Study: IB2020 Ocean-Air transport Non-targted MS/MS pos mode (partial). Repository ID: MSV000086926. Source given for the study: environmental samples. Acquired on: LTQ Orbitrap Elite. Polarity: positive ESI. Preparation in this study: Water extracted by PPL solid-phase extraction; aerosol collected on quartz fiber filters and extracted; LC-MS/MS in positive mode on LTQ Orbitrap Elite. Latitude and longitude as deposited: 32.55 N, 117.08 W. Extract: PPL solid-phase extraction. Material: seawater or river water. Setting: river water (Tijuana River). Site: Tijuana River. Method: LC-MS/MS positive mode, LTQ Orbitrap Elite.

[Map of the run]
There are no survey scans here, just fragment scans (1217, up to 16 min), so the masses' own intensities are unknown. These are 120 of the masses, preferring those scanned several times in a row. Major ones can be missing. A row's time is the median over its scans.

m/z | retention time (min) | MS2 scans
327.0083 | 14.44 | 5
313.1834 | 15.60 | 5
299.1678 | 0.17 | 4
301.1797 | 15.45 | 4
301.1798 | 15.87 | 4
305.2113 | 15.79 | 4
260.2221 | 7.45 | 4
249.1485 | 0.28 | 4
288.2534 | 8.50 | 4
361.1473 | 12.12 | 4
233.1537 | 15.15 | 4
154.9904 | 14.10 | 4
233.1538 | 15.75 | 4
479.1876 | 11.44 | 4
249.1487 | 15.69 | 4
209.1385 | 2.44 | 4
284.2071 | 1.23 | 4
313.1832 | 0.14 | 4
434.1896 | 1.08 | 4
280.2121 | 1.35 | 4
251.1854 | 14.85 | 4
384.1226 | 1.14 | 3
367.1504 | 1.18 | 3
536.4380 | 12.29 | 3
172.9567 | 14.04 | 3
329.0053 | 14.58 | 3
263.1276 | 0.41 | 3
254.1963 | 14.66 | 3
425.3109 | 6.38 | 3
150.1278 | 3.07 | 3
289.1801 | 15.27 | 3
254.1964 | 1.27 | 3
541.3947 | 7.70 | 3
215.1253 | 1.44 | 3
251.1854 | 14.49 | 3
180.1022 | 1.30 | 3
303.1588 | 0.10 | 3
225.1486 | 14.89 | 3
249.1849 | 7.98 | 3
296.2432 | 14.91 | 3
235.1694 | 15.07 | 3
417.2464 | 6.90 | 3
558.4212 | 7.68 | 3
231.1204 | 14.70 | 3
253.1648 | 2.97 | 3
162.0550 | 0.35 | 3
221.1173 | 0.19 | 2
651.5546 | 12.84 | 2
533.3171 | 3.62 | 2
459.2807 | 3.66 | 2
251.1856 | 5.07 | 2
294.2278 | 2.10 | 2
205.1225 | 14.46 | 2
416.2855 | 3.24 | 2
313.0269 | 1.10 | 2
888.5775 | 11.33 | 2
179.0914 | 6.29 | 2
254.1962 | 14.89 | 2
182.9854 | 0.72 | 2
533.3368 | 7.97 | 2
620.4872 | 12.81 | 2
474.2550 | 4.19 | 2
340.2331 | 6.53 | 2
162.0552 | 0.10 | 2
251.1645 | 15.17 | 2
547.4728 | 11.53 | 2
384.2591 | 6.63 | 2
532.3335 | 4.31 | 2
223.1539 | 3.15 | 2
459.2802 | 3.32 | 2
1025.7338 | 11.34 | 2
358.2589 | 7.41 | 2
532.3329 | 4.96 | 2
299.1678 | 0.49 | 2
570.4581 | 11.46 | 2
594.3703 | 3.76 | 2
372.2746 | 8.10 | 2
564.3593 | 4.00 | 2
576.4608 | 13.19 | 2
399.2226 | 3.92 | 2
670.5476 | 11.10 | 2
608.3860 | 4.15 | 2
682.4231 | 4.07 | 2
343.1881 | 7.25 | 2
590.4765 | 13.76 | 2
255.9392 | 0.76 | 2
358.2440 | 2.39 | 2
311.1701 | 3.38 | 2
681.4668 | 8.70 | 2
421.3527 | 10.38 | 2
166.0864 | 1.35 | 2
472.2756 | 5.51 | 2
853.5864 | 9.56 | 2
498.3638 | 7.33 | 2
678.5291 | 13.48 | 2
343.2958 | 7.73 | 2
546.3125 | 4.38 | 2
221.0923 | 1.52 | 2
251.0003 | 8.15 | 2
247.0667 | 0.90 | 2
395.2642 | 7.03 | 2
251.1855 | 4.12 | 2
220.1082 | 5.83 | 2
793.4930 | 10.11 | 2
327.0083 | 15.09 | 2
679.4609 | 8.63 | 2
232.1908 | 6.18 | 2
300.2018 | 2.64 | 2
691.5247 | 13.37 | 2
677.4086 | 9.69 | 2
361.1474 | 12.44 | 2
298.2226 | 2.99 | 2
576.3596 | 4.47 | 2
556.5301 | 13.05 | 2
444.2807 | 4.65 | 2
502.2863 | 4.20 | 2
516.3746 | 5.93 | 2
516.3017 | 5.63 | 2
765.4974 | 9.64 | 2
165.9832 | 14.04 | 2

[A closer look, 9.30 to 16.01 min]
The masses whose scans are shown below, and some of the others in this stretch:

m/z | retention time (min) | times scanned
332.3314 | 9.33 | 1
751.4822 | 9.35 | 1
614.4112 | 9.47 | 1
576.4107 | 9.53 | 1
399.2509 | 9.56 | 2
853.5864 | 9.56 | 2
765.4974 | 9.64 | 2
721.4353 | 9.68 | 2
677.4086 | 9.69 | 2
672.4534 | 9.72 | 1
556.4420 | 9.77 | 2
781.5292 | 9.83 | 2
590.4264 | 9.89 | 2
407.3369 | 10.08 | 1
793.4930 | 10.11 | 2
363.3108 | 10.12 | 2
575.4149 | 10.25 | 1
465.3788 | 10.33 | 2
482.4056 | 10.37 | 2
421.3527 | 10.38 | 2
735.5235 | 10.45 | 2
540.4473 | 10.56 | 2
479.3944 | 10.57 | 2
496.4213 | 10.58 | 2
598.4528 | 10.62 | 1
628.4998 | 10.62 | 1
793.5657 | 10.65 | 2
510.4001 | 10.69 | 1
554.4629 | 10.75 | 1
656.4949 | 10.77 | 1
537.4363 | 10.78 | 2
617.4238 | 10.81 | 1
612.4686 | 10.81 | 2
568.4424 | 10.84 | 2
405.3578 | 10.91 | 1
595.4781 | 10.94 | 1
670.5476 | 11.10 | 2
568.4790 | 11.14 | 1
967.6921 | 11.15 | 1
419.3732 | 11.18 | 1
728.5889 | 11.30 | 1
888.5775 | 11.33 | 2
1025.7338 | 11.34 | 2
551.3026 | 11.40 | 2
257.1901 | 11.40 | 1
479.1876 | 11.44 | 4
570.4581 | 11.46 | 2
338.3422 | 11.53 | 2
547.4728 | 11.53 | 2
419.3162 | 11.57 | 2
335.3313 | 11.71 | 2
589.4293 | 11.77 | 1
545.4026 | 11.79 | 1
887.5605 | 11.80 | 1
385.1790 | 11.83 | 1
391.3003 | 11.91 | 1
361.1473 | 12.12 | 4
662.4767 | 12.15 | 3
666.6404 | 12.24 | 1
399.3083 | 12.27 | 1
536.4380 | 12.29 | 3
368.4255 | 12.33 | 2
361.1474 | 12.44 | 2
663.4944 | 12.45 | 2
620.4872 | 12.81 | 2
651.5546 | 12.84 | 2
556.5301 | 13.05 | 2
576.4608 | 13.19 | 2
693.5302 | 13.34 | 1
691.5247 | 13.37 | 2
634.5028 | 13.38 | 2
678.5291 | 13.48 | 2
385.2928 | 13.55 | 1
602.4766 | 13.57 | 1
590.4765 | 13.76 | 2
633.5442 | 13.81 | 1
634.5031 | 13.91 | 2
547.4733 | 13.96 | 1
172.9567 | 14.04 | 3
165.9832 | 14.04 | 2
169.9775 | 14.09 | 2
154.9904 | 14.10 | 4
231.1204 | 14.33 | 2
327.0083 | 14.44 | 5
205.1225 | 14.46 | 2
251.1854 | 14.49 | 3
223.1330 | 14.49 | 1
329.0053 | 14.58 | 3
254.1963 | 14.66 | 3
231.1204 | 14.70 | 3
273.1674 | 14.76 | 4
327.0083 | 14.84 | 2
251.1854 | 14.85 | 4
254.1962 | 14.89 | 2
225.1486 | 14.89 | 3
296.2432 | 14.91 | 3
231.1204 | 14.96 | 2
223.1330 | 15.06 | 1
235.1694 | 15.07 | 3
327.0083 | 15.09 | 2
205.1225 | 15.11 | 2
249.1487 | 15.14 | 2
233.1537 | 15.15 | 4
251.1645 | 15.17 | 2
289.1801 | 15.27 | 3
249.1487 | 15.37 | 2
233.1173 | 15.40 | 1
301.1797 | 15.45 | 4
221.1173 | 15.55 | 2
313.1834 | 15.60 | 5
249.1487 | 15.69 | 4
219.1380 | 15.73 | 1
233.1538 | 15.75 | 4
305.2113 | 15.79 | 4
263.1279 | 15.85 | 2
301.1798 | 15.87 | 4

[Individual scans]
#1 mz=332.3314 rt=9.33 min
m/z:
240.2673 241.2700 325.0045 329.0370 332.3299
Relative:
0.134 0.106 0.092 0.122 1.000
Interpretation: Composition C23H42N+; not identified further.

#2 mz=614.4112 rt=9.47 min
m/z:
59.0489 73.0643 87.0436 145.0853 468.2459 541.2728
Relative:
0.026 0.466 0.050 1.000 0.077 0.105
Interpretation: C29H60NO12+; most likely C29H56O12 as [M+NH4]+. No structure assigned. Confidence 0.76.
Fragment ions:
  73.0643 C4H9O+
  87.0436 C4H7O2+
  145.0853 C7H13O3+

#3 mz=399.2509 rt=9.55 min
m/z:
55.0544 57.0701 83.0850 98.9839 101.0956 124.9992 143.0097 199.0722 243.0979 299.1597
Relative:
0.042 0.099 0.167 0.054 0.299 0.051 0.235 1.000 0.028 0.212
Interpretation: C18H39O7P, seen as [M+H]+. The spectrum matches Tri(butoxyethyl)phosphate, CCCCOCCOP(=O)(OCCOCCCC)OCCOCCCC (MSI level 2). Belongs to Organic acids and derivatives / Organic phosphoric acids and derivatives.
Fragment ions:
  57.0701 C4H9+
  83.0850 C6H11+
  98.9839 H4O4P+
  101.0956 C6H13O+
  124.9992 C2H6O4P+
  143.0097 C2H8O5P+
  199.0722 C6H16O5P+
  243.0979 C8H20O6P+
  299.1597 C12H28O6P+

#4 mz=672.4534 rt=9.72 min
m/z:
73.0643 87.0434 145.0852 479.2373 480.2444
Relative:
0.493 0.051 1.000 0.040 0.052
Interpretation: C32H66NO13+; most likely C32H62O13 as [M+NH4]+. No structure assigned. Confidence 0.86.
Fragment ions:
  73.0643 C4H9O+
  87.0434 C4H7O2+
  145.0852 C7H13O3+

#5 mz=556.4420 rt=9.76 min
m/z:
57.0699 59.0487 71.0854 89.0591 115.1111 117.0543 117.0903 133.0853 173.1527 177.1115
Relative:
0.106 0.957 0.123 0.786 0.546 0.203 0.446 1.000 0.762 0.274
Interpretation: C28H62NO9+; most likely C28H58O9 as [M+NH4]+. No structure assigned. Confidence 0.95. Likely class: Organooxygen compounds.
Structure candidates for C28H58O9 [M+NH4]+, most likely first:
  CCCCOCC(C)OCC(C)OCC(C)OCC(C)OCC(C)OCC(C)OCC(C)OCC(C)O (0.49)
  CCCCOC(C)COC(C)COC(C)COC(C)COC(C)COC(C)COC(C)COC(C)CO (0.08)
  other (0.43)
Fragment ions:
  57.0699 C4H9+
  59.0487 C3H7O+
  71.0854 C5H11+
  89.0591 C4H9O2+
  115.1111 C7H15O+
  117.0543 C5H9O3+
  117.0903 C6H13O2+
  133.0853 C6H13O3+
  173.1527 C10H21O2+
  177.1115 C8H17O4+

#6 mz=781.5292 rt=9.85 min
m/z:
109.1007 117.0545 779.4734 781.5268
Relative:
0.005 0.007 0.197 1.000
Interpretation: Best ion formula, uncertain: C38H78NaO14+. Another ion of the same compound would help confirm this.

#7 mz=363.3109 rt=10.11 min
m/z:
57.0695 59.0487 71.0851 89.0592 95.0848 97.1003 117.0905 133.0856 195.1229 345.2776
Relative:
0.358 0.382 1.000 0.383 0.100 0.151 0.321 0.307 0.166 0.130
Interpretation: C20H43O5+; most likely C20H42O5 as [M+H]+. No structure assigned. Confidence 0.95. Likely class: Organooxygen compounds.
Structure candidates for C20H42O5 [M+H]+, most likely first:
  CCCCC(CC)COCC(C)OCC(C)OCC(C)OCC(C)O (0.17)
  CCCCCCCCOCC(C)OCC(C)OCC(C)OCC(C)O (0.14)
  3,6,9,12-Tetraoxatetracosan-1-ol, CCCCCCCCCCCCOCCOCCOCCOCCO (0.07)
  2-[2-[2-(2-octoxypropoxy)propoxy]propoxy]propan-1-ol, CCCCCCCCOC(C)COC(C)COC(C)COC(C)CO (0.04)
  CCCCC(CC)COC(C)COC(C)COC(C)COC(C)CO (0.03)
  other (0.55)
Fragment ions:
  57.0695 C4H9+
  59.0487 C3H7O+
  71.0851 C5H11+
  95.0848 C7H11+
  97.1003 C7H13+
  117.0905 C6H13O2+

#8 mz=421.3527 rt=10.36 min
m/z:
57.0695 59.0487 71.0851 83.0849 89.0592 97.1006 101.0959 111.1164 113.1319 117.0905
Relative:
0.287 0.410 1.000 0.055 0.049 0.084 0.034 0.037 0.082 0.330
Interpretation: C23H49O6+; most likely C23H48O6 as [M+H]+. No structure assigned. Confidence 0.98. Likely class: Organooxygen compounds.
Structure candidates for C23H48O6 [M+H]+, most likely first:
  CCCCCCCCOCC(C)OCC(C)OCC(C)OCC(C)OCC(C)O (in silico) (0.08)
  CCCCCCCCOC(C)COC(C)COC(C)COC(C)COC(C)CO (0.06)
  CCCCC(CC)COCC(C)OCC(C)OCC(C)OCC(C)OCC(C)O (in silico) (0.06)
  CCCCC(CC)COC(C)COC(C)COC(C)COC(C)COC(C)CO (0.03)
  other (0.77)
Fragment ions:
  57.0695 C4H9+
  59.0487 C3H7O+
  71.0851 C5H11+
  83.0849 C6H11+
  97.1006 C7H13+
  113.1319 C8H17+
  117.0905 C6H13O2+

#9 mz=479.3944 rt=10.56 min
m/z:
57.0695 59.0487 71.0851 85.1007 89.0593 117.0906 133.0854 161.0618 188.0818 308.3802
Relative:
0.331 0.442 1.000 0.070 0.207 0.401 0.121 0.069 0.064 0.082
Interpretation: C26H55O7+; most likely C26H54O7 as [M+H]+. No structure assigned. Confidence 0.94. Likely class: Organooxygen compounds.
Structure candidates for C26H54O7 [M+H]+, most likely first:
  CCCCCCCCOCC(C)OCC(C)OCC(C)OCC(C)OCC(C)OCC(C)O (in silico) (0.10)
  CCCCC(CC)COCC(C)OCC(C)OCC(C)OCC(C)OCC(C)OCC(C)O (in silico) (0.07)
  CCCCCCCCOC(C)COC(C)COC(C)COC(C)COC(C)COC(C)CO (0.05)
  other (0.78)
Fragment ions:
  57.0695 C4H9+
  59.0487 C3H7O+
  71.0851 C5H11+
  85.1007 C6H13+
  117.0906 C6H13O2+

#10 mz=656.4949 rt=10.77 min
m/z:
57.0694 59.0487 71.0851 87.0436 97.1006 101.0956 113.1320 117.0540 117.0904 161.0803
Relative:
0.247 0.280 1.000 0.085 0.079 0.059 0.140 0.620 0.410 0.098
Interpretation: Fragments with one fitting formula: 161.0803 C7H13O4+, 117.0904 C6H13O2+, 117.0540 C5H9O3+, 113.1320 C8H17+, 101.0956 C6H13O+, 97.1006 C7H13+, 87.0436 C4H7O2+, 71.0851 C5H11+, 59.0487 C3H7O+, 57.0694 C4H9+. Ranked ion formulas (unconfirmed): C33H70NO11+, score 0.48.

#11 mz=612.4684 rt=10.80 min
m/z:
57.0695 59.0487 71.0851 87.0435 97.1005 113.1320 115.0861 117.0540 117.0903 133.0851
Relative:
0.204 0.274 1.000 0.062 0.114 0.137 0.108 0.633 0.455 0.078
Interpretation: C31H66NO10+; most likely C31H62O10 as [M+NH4]+. No structure assigned. Confidence 0.91.
Fragment ions:
  57.0695 C4H9+
  59.0487 C3H7O+
  71.0851 C5H11+
  87.0435 C4H7O2+
  97.1005 C7H13+
  113.1320 C8H17+
  117.0540 C5H9O3+
  117.0903 C6H13O2+
  133.0851 C6H13O3+

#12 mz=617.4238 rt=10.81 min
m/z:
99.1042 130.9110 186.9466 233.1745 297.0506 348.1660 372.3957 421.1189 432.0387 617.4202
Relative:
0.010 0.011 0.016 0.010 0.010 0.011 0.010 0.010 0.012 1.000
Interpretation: Comes out with scan 11, and together they fit one molecule, C31H62O10, as [M+NH4]+ there and [M+Na]+ here. So this ion is probably C31H62NaO10+.

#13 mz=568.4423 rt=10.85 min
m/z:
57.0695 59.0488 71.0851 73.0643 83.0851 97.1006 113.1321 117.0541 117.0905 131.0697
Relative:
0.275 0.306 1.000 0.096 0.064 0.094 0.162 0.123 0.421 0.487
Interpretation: C29H62NO9+; most likely C29H58O9 as [M+NH4]+. No structure assigned. Confidence 0.98. Likely class: Organooxygen compounds.
Fragment ions:
  57.0695 C4H9+
  59.0488 C3H7O+
  71.0851 C5H11+
  73.0643 C4H9O+
  83.0851 C6H11+
  97.1006 C7H13+
  113.1321 C8H17+
  117.0541 C5H9O3+
  117.0905 C6H13O2+
  131.0697 C6H11O3+

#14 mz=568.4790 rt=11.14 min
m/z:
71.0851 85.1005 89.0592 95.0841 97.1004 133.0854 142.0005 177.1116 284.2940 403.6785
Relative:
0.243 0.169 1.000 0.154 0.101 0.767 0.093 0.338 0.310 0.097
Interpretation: Composition C30H66NO8+; not identified further. Confidence 0.95.
Fragment ions:
  71.0851 C5H11+
  85.1005 C6H13+
  97.1004 C7H13+
  284.2940 C18H38NO+

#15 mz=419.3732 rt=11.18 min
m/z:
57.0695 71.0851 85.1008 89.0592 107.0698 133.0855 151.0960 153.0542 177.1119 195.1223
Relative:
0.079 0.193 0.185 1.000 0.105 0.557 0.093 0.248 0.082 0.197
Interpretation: C24H51O5+; most likely C24H50O5 as [M+H]+. No structure assigned. Confidence 0.93. Likely class: Organooxygen compounds.
Structure candidates for C24H50O5 [M+H]+, most likely first:
  2-[2-[2-(2-hexadecoxyethoxy)ethoxy]ethoxy]ethanol, CCCCCCCCCCCCCCCCOCCOCCOCCOCCO (0.49)
  other (0.51)
Fragment ions:
  57.0695 C4H9+
  71.0851 C5H11+
  85.1008 C6H13+
  107.0698 C4H11O3+
  151.0960 C6H15O4+
  195.1223 C8H19O5+

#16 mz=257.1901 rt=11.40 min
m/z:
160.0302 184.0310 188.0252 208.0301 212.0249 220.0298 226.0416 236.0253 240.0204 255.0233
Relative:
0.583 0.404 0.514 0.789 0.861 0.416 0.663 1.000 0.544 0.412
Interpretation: Composition C18H25O+; not identified further. This scan alone may not settle the call.

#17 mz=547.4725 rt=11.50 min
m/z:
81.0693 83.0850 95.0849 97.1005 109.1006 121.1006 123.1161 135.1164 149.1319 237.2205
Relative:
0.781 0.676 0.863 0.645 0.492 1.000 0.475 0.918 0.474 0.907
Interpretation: Composition C35H63O4+; not identified further. Confidence 0.99. Likely class: Glycerolipids.
Fragment ions:
  81.0693 C6H9+
  83.0850 C6H11+
  95.0849 C7H11+
  97.1005 C7H13+
  109.1006 C8H13+
  121.1006 C9H13+
  123.1161 C9H15+
  135.1164 C10H15+
  149.1319 C11H17+
  237.2205 C16H29O+

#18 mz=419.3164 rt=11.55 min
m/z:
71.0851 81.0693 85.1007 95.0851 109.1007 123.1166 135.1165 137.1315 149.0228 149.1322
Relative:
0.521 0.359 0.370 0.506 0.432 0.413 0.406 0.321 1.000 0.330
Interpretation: C26H43O4+; most likely C26H42O4 as [M+H]+. No structure assigned. Confidence 0.93. Likely class: Benzene and substituted derivatives.
Structure candidates for C26H42O4 [M+H]+, most likely first:
  Diisononyl phthalate, CC(C)CCCCCCOC(=O)c1ccccc1C(=O)OCCCCCCC(C)C (0.08)
  Maxacalcitol, C=C1C(=CC=C2CCCC3(C)C2CCC3C(C)OCCC(C)(C)O)CC(O)CC1O (0.04)
  other (0.88)
Fragment ions:
  71.0851 C5H11+
  81.0693 C6H9+
  85.1007 C6H13+
  95.0851 C7H11+
  109.1007 C8H13+
  123.1166 C9H15+
  135.1165 C10H15+
  137.1315 C10H17+
  149.0228 C8H5O3+
  149.1322 C11H17+

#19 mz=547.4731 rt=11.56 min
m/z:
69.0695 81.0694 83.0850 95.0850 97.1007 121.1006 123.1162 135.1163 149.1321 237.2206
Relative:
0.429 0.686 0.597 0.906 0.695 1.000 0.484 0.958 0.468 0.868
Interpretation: Composition C35H63O4+; not identified further. Confidence 0.99. Likely class: Glycerolipids.
Fragment ions:
  69.0695 C5H9+
  81.0694 C6H9+
  83.0850 C6H11+
  95.0850 C7H11+
  97.1007 C7H13+
  121.1006 C9H13+
  123.1162 C9H15+
  135.1163 C10H15+
  149.1321 C11H17+
  237.2206 C16H29O+

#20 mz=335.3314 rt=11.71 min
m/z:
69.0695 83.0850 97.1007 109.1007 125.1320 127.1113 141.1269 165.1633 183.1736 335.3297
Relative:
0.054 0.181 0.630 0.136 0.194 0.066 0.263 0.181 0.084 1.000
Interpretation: Composition C23H43O+; not identified further. Confidence 0.91.
Fragment ions:
  69.0695 C5H9+
  83.0850 C6H11+
  97.1007 C7H13+
  109.1007 C8H13+
  125.1320 C9H17+
  127.1113 C8H15O+
  141.1269 C9H17O+
  165.1633 C12H21+
  183.1736 C12H23O+
  335.3297 C23H43O+ (precursor)

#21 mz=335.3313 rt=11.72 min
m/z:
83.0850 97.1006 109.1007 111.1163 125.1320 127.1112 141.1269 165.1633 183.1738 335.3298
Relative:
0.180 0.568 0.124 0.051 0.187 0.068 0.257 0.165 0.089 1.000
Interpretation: Composition C23H43O+; not identified further. Confidence 0.91.
Fragment ions:
  83.0850 C6H11+
  97.1006 C7H13+
  109.1007 C8H13+
  111.1163 C8H15+
  125.1320 C9H17+
  127.1112 C8H15O+
  141.1269 C9H17O+
  165.1633 C12H21+
  183.1738 C12H23O+
  335.3298 C23H43O+ (precursor)

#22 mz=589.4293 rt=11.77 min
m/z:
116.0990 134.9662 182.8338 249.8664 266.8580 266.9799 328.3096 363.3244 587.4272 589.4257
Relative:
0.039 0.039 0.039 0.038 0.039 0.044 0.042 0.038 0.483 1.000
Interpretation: Best ion formula, uncertain: C30H62NaO9+. Another ion of the same compound would help confirm this.

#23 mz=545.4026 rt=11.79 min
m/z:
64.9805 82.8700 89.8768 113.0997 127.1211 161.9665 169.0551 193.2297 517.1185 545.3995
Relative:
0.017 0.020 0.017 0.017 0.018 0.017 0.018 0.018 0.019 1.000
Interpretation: Composition C28H58NaO8+; not identified further. Another ion of the same compound would help confirm this.

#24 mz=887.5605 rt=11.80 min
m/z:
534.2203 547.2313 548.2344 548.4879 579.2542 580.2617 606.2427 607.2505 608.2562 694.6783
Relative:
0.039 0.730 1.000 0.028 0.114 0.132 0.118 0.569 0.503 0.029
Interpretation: Best ion formula, uncertain: C55H73N4O6+. The selected precursor is its M+2 isotope peak.

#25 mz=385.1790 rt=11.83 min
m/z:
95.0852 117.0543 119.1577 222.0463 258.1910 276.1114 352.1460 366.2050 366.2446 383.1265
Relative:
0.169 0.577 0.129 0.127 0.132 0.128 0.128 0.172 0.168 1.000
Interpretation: Fragments with one fitting formula: 117.0543 C5H9O3+, 95.0852 C7H11+.

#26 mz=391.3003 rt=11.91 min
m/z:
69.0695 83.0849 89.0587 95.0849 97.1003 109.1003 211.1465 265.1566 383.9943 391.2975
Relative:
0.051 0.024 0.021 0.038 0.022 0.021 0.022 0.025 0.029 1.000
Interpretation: Fragments with one fitting formula: 109.1003 C8H13+, 97.1003 C7H13+, 95.0849 C7H11+, 83.0849 C6H11+, 69.0695 C5H9+.

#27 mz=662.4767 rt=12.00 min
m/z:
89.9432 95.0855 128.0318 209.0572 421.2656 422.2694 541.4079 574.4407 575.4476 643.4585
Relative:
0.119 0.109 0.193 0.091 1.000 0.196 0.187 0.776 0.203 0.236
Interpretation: Fragments with one fitting formula: 95.0855 C7H11+. Ranked ion formulas (unconfirmed): C35H69NO8P+, score 0.39.

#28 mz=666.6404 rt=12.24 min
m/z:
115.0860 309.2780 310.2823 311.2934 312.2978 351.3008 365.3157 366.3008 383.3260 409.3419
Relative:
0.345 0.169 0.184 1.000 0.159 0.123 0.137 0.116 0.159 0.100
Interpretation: Best ion formula, uncertain: C42H84NO4+.

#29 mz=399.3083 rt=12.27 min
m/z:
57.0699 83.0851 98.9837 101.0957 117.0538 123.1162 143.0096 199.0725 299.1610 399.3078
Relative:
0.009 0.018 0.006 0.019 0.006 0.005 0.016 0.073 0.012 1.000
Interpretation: Fragments with one fitting formula: 123.1162 C9H15+, 117.0538 C5H9O3+, 101.0957 C6H13O+, 83.0851 C6H11+, 57.0699 C4H9+. Ranked ion formulas (unconfirmed): C21H44NaO5+, score 0.20.

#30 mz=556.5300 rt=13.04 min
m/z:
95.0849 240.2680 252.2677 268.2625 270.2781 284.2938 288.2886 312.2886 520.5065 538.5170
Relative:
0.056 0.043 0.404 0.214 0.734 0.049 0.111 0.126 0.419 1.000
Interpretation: C34H70NO4+; most likely C34H69NO4 as [M+H]+. No structure assigned. Confidence 0.96. Likely class: Sphingolipids.
Fragment ions:
  95.0849 C7H11+
  240.2680 C16H34N+
  252.2677 C17H34N+
  268.2625 C17H34NO+
  270.2781 C17H36NO+
  284.2938 C18H38NO+
  288.2886 C17H38NO2+
  312.2886 C19H38NO2+
  520.5065 C34H66NO2+
  538.5170 C34H68NO3+

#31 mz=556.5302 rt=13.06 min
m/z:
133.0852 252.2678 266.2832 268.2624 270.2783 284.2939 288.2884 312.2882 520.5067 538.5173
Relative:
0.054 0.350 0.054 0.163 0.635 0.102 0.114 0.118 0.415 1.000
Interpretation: C34H70NO4+; most likely C34H69NO4 as [M+H]+. No structure assigned. Confidence 0.97.
Fragment ions:
  252.2678 C17H34N+
  266.2832 C18H36N+
  268.2624 C17H34NO+
  270.2783 C17H36NO+
  284.2939 C18H38NO+
  288.2884 C17H38NO2+
  312.2882 C19H38NO2+
  520.5067 C34H66NO2+
  538.5173 C34H68NO3+

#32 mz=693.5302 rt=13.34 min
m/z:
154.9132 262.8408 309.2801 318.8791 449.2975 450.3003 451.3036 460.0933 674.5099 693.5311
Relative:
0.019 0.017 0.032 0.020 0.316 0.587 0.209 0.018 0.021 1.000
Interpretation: Best ion formula, uncertain: C38H72N2NaO7+. The selected precursor is its M+2 isotope peak.

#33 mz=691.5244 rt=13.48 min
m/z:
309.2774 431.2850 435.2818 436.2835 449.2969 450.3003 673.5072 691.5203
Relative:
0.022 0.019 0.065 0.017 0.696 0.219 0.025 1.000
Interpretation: C38H72N2NaO7+; most likely C38H72N2O7 as [M+Na]+. No structure assigned. Confidence 0.92.
Structure candidates for C38H72N2O7 [M+Na]+, most likely first:
  CC(C)CCCCCCCCCCCC(=O)OC(CCCCCCCCCCCC(C)C)CC(=O)NCCC(=O)NC(CO)C(=O)O (0.10)
  COC(=O)C(CO)NC(=O)CNC(=O)CC(CCCCCCCCCCCC(C)C)OC(=O)CCCCCCCCCCCC(C)C (in silico) (0.10)
  CC(C)CCCCCCCCCCCC(=O)OC(CCCCCCCCCCCC(C)C)CC(=O)NCC(=O)NC(C(=O)O)C(C)O (0.04)
  CC(C)CCCCCCCCCCCCC(CC(=O)NCC(=O)NC(CO)C(=O)O)OC(=O)CCCCCCCCCCCC(C)C (in silico) (0.03)
  other (0.73)
Fragment ions:
  435.2818 C22H40N2NaO5+
  449.2969 C23H42N2NaO5+
  691.5203 C38H72N2NaO7+ (precursor)

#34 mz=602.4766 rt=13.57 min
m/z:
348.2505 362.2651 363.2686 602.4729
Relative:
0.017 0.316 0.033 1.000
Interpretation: C35H65NNaO5+; most likely C35H65NO5 as [M+Na]+. No structure assigned. Confidence 0.99. Likely class: Carboxylic acids and derivatives.
Structure candidates for C35H65NO5 [M+Na]+, most likely first:
  COC(=O)CNC(=O)CC(CCCCCCCCCCCC(C)C)OC(=O)CCC=CCCCCCCCC(C)C (0.13)
  2-[9-[(Z)-pentadec-9-enoyl]oxyoctadecanoylamino]acetic acid, CCCCCC=CCCCCCCCC(=O)OC(CCCCCCCCC)CCCCCCCC(=O)NCC(=O)O (0.12)
  CC(C)CCCCCCCC=CCCC(=O)OC(CCCCCCCCCCCCC(C)C)CC(=O)NCC(=O)O (in silico) (0.07)
  other (0.68)
Fragment ions:
  362.2651 C20H37NNaO3+
  602.4729 C35H65NNaO5+ (precursor)

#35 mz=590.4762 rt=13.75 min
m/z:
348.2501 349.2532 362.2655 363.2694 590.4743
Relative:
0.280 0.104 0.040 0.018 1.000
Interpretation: C34H65NNaO5+; most likely C34H65NO5 as [M+Na]+. No structure assigned. Confidence 0.99. Likely class: Carboxylic acids and derivatives.
Fragment ions:
  348.2501 C19H35NNaO3+
  362.2655 C20H37NNaO3+
  590.4743 C34H65NNaO5+ (precursor)

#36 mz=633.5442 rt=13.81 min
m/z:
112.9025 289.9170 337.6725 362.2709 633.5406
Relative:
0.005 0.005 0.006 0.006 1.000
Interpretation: Reads as inorganic or metal-containing ion. Confidence 0.65.

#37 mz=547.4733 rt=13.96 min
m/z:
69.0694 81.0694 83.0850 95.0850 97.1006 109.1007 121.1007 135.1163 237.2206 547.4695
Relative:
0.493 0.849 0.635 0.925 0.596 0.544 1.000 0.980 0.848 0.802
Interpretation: C35H63O4+; most likely C35H64O5 as [M+H-H2O]+. No structure assigned. Confidence 0.94.
Fragment ions:
  69.0694 C5H9+
  81.0694 C6H9+
  83.0850 C6H11+
  95.0850 C7H11+
  97.1006 C7H13+
  109.1007 C8H13+
  121.1007 C9H13+
  135.1163 C10H15+
  237.2206 C16H29O+
  547.4695 C35H63O4+ (precursor)

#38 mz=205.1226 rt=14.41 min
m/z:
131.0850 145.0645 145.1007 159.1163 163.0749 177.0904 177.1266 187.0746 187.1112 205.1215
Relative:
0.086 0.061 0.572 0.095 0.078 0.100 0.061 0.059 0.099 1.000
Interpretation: Composition C13H17O2+; not identified further. Confidence 1.00.
Fragment ions:
  131.0850 C10H11+
  145.0645 C10H9O+
  145.1007 C11H13+
  159.1163 C12H15+
  163.0749 C10H11O2+
  177.0904 C11H13O2+
  177.1266 C12H17O+
  187.1112 C13H15O+
  205.1215 C13H17O2+ (precursor)

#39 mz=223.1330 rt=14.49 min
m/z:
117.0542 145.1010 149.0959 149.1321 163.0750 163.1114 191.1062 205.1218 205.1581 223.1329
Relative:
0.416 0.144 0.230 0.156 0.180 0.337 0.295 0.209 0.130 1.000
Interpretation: Composition C13H19O3+; not identified further. Confidence 0.99.
Fragment ions:
  117.0542 C5H9O3+
  145.1010 C11H13+
  149.0959 C10H13O+
  149.1321 C11H17+
  163.0750 C10H11O2+
  163.1114 C11H15O+
  191.1062 C12H15O2+
  205.1218 C13H17O2+
  223.1329 C13H19O3+ (precursor)

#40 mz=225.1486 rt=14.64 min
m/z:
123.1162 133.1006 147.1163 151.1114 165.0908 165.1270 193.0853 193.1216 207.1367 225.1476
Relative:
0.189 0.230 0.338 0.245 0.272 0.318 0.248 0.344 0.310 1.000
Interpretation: Composition C13H21O3+; not identified further. Confidence 1.00.
Fragment ions:
  123.1162 C9H15+
  133.1006 C10H13+
  147.1163 C11H15+
  151.1114 C10H15O+
  165.0908 C10H13O2+
  165.1270 C11H17O+
  193.1216 C12H17O2+
  207.1367 C13H19O2+
  225.1476 C13H21O3+ (precursor)

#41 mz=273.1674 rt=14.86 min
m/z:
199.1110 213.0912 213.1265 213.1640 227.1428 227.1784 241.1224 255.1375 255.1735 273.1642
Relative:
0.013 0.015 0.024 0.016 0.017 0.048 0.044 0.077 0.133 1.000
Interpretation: No confident match or formula.

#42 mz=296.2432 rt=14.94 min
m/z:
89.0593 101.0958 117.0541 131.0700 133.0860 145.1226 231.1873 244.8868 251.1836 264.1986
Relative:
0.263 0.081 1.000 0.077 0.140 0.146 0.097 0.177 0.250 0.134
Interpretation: Best ion formula, uncertain: C14H34NO5+. Confidence 0.61.
Structure candidates for C14H30O5 [M+NH4]+, most likely first:
  CCCCOCCOCCOCC(OCC)OCC (in silico) (0.15)
  other (0.85)
Fragment ions:
  89.0593 C4H9O2+
  101.0958 C6H13O+
  117.0541 C5H9O3+
  131.0700 C6H11O3+
  133.0860 C6H13O3+
  145.1226 C8H17O2+
  251.1836 C12H27O5+

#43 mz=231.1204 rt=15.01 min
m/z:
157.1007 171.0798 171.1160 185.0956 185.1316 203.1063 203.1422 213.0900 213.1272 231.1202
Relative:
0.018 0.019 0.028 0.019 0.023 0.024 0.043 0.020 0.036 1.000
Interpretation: Composition C9H20NaO5+; not identified further. Another ion of the same compound would help confirm this.

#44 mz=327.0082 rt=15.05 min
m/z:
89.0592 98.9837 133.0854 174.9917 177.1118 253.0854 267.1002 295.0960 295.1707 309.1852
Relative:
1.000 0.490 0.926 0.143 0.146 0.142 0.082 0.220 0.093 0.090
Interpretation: Best ion formula, uncertain: C9H19Cl3O4P+. This scan alone may not settle the call.

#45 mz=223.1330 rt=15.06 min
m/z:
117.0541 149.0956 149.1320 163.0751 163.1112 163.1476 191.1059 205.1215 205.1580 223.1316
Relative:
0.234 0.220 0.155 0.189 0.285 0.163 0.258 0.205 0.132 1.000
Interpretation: Composition C13H19O3+; not identified further. Confidence 0.99.
Fragment ions:
  117.0541 C5H9O3+
  149.0956 C10H13O+
  149.1320 C11H17+
  163.0751 C10H11O2+
  163.1112 C11H15O+
  191.1059 C12H15O2+
  205.1215 C13H17O2+
  223.1316 C13H19O3+ (precursor)

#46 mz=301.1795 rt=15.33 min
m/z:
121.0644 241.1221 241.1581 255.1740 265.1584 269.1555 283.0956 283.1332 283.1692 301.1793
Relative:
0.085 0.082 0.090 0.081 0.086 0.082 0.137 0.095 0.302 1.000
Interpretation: Composition C19H25O3+; not identified further. Confidence 1.00.
Structure candidates for C19H24O3 [M+H]+, most likely first:
  CC12C=CC(=O)C=C1CCC1C2C(O)CC2(C)C(=O)CCC12 (0.12)
  Testolactone, CC12CCC3C(CCC4=CC(=O)C=CC43C)C1CCC(=O)O2 (0.05)
  other (0.83)
Fragment ions:
  121.0644 C8H9O+
  241.1221 C16H17O2+
  241.1581 C17H21O+
  255.1740 C18H23O+
  265.1584 C19H21O+
  301.1793 C19H25O3+ (precursor)

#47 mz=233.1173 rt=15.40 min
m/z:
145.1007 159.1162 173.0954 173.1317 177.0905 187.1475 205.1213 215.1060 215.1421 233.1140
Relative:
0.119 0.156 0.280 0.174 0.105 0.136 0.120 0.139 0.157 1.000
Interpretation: Mass differences fit H2O to 215.1060, CO to 205.1213, C2H4O2 to 173.0954, C2H2O3 to 159.1162. Fragments with one fitting formula: 173.1317 C13H17+, 159.1162 C12H15+, 145.1007 C11H13+.

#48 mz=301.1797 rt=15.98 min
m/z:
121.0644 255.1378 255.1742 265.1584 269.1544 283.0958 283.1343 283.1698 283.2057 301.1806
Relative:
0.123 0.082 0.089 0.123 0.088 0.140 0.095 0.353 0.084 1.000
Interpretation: Mass differences fit 2 H2O to 265.1584. Fragments with one fitting formula: 121.0644 C8H9O+.

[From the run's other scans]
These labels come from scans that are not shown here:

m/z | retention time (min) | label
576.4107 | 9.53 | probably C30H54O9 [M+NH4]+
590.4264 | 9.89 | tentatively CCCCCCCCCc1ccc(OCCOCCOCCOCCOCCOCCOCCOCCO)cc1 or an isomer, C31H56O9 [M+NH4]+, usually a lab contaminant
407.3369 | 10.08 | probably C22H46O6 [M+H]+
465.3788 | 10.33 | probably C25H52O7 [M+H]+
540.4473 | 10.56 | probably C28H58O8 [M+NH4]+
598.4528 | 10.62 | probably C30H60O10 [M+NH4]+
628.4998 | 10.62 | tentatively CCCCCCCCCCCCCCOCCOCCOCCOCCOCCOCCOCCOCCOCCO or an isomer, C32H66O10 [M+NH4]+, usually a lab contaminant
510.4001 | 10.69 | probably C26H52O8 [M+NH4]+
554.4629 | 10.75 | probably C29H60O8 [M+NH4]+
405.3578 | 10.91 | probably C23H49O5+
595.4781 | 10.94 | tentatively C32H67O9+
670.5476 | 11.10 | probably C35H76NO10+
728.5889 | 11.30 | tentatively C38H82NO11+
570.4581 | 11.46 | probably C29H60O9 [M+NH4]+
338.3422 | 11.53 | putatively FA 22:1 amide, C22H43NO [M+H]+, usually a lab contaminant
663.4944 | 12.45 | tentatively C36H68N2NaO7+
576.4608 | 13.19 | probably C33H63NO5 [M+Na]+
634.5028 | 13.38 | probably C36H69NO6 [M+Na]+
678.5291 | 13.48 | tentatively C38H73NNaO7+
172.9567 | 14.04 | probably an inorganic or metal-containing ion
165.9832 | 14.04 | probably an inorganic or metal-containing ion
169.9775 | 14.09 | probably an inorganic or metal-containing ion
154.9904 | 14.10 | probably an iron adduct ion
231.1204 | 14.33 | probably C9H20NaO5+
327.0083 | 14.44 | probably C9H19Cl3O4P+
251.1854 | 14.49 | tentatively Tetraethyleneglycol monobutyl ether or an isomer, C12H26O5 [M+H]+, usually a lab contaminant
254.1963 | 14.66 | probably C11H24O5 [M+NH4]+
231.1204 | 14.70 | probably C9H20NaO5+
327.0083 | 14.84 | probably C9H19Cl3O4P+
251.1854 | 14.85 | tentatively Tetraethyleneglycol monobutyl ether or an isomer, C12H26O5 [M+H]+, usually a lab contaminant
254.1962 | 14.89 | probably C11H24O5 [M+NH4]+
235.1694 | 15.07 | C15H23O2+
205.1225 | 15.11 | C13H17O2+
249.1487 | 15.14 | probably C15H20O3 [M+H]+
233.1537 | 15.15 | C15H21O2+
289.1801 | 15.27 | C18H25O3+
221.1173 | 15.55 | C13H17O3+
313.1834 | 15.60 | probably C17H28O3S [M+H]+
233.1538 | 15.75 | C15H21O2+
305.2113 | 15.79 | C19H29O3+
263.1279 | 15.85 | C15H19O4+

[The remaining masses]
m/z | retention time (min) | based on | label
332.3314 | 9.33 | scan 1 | probably C23H42N+
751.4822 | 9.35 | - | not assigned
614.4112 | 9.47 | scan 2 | probably C29H56O12 [M+NH4]+
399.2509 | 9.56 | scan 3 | putatively Tri(butoxyethyl)phosphate, C18H39O7P [M+H]+, usually a lab contaminant
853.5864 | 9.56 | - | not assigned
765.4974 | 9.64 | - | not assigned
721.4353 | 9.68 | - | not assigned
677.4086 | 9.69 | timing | probably [M+Na]+ of the molecule that gives 672.4534 (C32H62O13)
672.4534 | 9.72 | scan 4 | probably C32H62O13 [M+NH4]+
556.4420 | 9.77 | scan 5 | probably C28H58O9 [M+NH4]+
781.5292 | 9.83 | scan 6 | tentatively C38H78NaO14+
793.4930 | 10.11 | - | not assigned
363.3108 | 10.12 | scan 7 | probably C20H42O5 [M+H]+
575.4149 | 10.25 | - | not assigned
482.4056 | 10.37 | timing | probably [M+NH4]+ of the molecule that gives 465.3788 (C25H52O7)
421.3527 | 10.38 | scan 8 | probably C23H48O6 [M+H]+
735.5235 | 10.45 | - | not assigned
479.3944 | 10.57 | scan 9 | probably C26H54O7 [M+H]+
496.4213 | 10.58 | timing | probably [M+NH4]+ of the molecule that gives 479.3944 (C26H54O7)
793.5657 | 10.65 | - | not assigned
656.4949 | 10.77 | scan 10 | not assigned
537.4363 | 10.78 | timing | probably [M+H]+ of the molecule that gives 554.4629 (C29H60O8)
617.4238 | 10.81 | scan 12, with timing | probably [M+Na]+ of the molecule that gives 612.4686 (C31H62O10)
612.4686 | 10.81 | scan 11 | probably C31H62O10 [M+NH4]+
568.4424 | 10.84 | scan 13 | probably C29H58O9 [M+NH4]+
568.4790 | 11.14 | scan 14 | C30H66NO8+
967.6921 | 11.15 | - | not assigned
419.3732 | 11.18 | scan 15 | probably C24H50O5 [M+H]+
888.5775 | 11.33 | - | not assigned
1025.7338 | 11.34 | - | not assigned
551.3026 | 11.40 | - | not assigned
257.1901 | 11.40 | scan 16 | probably C18H25O+
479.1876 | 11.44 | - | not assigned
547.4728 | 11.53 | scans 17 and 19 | C35H63O4+
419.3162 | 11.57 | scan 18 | probably C26H42O4 [M+H]+
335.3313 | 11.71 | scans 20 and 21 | C23H43O+
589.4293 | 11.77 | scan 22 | tentatively C30H62NaO9+
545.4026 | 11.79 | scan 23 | probably C28H58NaO8+
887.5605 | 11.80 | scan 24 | perhaps an isotope peak of C55H73N4O6+
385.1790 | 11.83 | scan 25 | not assigned
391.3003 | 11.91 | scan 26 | not assigned
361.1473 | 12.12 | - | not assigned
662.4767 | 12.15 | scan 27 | not assigned
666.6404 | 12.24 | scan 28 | tentatively C42H84NO4+
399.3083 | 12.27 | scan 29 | not assigned
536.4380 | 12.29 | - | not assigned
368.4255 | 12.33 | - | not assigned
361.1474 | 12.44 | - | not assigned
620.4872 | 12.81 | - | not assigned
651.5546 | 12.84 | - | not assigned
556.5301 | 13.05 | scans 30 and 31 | probably C34H69NO4 [M+H]+
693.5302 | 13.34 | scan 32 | perhaps an isotope peak of C38H72N2NaO7+
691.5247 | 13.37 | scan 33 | probably C38H72N2O7 [M+Na]+
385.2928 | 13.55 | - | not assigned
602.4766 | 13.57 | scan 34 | probably C35H65NO5 [M+Na]+
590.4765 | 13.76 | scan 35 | probably C34H65NO5 [M+Na]+
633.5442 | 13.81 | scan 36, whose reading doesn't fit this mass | not assigned
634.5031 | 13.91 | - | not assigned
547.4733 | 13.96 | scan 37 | probably C35H64O5 [M+H-H2O]+
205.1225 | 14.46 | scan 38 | C13H17O2+
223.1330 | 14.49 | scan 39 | C13H19O3+
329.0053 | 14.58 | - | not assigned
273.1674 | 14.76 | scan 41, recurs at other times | not assigned (perhaps background, or a peak's tail)
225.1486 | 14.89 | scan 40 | C13H21O3+
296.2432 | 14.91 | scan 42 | tentatively C14H34NO5+
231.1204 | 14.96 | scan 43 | probably C9H20NaO5+
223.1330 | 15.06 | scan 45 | C13H19O3+
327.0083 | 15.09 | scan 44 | tentatively C9H19Cl3O4P+
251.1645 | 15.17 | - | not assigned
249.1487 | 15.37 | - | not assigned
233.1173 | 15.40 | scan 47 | not assigned
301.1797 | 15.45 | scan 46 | C19H25O3+
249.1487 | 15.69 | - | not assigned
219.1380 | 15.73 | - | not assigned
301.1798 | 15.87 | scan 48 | not assigned

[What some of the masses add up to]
- At 9.72 min, 2 masses probably come from one molecule, C32H62O13: 672.4534 [M+NH4]+ and 677.4086 [M+Na]+.
- At 10.33 min, 2 masses probably come from one molecule, C25H52O7: 465.3788 [M+H]+ and 482.4056 [M+NH4]+.
- At 10.57 min, 2 masses probably come from one molecule, C26H54O7: 479.3944 [M+H]+ and 496.4213 [M+NH4]+.
- At 10.75 min, 2 masses probably come from one molecule, C29H60O8: 554.4629 [M+NH4]+ and 537.4363 [M+H]+.
- At 10.81 min, 2 masses probably come from one molecule, C31H62O10: 612.4686 [M+NH4]+ and 617.4238 [M+Na]+.